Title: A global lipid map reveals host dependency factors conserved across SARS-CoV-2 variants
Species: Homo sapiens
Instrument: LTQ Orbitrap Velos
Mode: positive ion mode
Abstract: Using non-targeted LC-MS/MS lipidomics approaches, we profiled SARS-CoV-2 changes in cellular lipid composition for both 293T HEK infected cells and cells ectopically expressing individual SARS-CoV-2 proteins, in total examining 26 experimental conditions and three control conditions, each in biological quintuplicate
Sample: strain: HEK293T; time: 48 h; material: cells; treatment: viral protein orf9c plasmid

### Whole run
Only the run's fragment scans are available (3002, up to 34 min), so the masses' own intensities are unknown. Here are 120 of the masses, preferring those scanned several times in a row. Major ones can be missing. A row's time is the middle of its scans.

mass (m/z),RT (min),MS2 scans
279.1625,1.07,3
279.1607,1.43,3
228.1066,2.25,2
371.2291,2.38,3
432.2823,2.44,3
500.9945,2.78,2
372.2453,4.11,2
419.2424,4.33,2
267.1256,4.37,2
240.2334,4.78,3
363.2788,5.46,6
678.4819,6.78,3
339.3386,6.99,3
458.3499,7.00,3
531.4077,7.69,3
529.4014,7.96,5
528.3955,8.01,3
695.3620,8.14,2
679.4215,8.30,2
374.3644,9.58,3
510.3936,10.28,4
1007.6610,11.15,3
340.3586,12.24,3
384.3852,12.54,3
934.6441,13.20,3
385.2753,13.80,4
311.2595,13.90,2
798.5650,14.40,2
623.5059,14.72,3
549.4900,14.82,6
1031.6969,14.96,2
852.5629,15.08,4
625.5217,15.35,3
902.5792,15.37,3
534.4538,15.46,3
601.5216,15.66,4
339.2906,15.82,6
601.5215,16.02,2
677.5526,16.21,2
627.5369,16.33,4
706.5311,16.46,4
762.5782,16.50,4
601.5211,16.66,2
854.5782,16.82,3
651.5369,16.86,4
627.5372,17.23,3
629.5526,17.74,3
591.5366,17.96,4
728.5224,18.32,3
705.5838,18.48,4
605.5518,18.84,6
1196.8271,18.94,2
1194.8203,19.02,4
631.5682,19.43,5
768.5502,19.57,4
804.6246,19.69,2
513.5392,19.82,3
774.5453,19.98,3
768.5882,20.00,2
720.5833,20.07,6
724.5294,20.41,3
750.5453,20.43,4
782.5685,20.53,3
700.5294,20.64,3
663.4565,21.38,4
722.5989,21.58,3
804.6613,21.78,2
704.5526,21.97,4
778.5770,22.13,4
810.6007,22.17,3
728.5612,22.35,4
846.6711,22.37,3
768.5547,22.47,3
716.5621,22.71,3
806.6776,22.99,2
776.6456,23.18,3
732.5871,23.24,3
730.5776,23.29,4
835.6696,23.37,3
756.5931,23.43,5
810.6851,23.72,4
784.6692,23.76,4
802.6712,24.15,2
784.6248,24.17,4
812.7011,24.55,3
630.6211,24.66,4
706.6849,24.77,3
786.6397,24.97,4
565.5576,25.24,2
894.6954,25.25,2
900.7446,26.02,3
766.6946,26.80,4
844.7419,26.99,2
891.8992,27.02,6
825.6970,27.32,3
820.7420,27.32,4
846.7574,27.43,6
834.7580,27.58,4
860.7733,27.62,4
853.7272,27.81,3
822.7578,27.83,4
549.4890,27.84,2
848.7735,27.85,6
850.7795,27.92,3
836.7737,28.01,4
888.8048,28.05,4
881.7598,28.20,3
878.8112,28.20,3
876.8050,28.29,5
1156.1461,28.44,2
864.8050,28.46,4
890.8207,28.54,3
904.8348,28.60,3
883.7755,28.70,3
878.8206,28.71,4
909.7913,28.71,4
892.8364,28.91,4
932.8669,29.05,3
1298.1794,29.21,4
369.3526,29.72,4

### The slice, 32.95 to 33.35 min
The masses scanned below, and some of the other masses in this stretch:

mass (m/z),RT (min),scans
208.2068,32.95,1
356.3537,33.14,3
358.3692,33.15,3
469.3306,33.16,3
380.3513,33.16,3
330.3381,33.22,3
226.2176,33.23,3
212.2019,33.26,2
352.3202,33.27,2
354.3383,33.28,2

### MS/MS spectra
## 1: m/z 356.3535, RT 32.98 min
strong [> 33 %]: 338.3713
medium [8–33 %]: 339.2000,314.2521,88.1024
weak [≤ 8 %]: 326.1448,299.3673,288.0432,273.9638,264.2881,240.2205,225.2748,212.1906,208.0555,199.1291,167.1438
Tentative composition C22H46NO2+. Much of the strong signal is not assigned to this ion.

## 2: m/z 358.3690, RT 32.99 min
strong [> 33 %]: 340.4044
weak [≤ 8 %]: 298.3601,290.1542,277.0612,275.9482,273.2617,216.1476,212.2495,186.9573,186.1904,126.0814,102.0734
Tentative composition C22H48NO2+. Much of the strong signal is not assigned to this ion.

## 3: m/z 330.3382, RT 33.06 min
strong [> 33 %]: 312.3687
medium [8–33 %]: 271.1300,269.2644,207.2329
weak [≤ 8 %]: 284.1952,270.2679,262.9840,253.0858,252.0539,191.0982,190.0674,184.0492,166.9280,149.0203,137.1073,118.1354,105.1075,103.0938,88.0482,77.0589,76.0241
Tentative composition C20H44NO2+. This scan alone may not settle the call. Much of the strong signal is not assigned to this ion.

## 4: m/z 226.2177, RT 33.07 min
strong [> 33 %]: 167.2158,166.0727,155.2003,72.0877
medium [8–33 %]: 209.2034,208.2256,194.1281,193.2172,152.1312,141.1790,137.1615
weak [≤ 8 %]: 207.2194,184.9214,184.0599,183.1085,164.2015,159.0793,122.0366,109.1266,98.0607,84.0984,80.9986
Tentative composition C14H28NO+. This scan alone may not settle the call. Much of the strong signal is not assigned to this ion.

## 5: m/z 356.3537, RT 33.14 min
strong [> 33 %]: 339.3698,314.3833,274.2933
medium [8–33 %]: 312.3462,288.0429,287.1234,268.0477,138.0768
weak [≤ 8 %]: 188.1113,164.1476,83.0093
Tentative composition C22H46NO2+. Much of the strong signal is not assigned to this ion.

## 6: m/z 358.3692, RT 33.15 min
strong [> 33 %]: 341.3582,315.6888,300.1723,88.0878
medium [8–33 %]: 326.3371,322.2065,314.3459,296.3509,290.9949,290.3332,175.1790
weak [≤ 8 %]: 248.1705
Tentative composition C22H48NO2+.

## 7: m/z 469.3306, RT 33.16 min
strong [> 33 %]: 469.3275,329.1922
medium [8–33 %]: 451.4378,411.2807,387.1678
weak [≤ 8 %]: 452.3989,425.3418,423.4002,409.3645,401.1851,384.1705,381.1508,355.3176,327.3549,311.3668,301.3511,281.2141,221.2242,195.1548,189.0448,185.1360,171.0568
Tentative composition C28H46NaO4+. This scan alone may not settle the call. Much of the strong signal is not assigned to this ion.

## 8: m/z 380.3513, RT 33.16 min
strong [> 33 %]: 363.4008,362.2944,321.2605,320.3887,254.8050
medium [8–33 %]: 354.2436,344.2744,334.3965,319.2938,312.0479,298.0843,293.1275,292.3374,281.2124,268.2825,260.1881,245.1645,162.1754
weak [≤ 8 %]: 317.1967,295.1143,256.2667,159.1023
Tentative composition C22H47NNaO2+. Another ion of the same compound would help confirm this. Much of the strong signal is not assigned to this ion.

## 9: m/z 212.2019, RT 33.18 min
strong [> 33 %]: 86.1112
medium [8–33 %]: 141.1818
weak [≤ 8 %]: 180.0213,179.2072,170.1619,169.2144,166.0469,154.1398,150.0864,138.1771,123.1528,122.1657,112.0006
Tentative composition C13H26NO+. Much of the strong signal is not assigned to this ion.

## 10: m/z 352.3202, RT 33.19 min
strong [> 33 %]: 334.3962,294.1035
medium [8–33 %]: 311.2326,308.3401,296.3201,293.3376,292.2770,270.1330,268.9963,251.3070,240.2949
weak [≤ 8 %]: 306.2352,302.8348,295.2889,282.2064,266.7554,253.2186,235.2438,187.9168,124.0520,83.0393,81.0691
Tentative composition C20H43NNaO2+. Another ion of the same compound would help confirm this. Much of the strong signal is not assigned to this ion.

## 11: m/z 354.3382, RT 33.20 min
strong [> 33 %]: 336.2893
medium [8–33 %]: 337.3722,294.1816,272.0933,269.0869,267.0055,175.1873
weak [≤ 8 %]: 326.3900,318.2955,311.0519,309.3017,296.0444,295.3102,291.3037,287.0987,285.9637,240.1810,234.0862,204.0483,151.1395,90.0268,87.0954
Tentative composition C22H44NO2+. Much of the strong signal is not assigned to this ion.

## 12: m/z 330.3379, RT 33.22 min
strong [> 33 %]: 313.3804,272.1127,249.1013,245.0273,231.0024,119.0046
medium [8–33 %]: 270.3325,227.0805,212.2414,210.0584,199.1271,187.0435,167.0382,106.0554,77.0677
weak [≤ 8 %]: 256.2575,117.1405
Tentative composition C20H44NO2+. Much of the strong signal is not assigned to this ion.

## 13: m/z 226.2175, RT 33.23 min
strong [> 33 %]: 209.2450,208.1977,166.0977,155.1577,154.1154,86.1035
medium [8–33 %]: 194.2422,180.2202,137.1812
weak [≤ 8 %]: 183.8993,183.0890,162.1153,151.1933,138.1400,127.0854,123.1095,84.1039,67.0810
Tentative composition C14H28NO+. This scan alone may not settle the call. Much of the strong signal is not assigned to this ion.

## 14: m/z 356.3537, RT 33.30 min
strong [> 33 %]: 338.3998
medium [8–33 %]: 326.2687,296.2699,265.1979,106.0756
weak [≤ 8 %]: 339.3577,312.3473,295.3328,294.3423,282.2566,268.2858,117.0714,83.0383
Composition C22H46NO2+; not identified further. Much of the strong signal is not assigned to this ion.

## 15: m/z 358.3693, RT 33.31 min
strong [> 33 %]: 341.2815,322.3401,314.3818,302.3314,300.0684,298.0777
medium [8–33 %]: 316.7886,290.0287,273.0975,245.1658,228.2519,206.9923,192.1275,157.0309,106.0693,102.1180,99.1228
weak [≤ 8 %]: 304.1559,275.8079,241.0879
Tentative composition C22H48NO2+.

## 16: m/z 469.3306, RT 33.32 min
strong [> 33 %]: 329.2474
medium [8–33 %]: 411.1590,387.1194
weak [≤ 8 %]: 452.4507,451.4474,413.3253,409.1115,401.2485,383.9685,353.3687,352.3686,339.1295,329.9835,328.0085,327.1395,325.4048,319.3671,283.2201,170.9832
Tentative composition C28H46NaO4+. This scan alone may not settle the call.
Peaks: 329.2474 = C20H34NaO2+

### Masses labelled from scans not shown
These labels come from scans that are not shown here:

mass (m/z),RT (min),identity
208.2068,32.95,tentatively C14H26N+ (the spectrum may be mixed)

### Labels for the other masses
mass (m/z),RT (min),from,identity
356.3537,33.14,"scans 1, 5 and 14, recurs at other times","tentatively C22H46NO2+ (the spectrum may be mixed) (perhaps background, or a peak's tail)"
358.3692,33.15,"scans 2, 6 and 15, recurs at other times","tentatively C22H48NO2+ (the spectrum may be mixed) (perhaps background, or a peak's tail)"
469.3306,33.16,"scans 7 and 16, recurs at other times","tentatively C28H46NaO4+ (the spectrum may be mixed) (perhaps background, or a peak's tail)"
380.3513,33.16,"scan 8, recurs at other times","tentatively C22H47NNaO2+ (the spectrum may be mixed) (perhaps background, or a peak's tail)"
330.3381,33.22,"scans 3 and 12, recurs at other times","tentatively C20H44NO2+ (the spectrum may be mixed) (perhaps background, or a peak's tail)"
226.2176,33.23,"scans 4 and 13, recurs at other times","tentatively C14H28NO+ (the spectrum may be mixed) (perhaps background, or a peak's tail)"
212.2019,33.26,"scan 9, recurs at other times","tentatively C13H26NO+ (the spectrum may be mixed) (perhaps background, or a peak's tail)"
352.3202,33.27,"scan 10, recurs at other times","tentatively C20H43NNaO2+ (the spectrum may be mixed) (perhaps background, or a peak's tail)"
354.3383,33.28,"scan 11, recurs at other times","tentatively C22H44NO2+ (the spectrum may be mixed) (perhaps background, or a peak's tail)"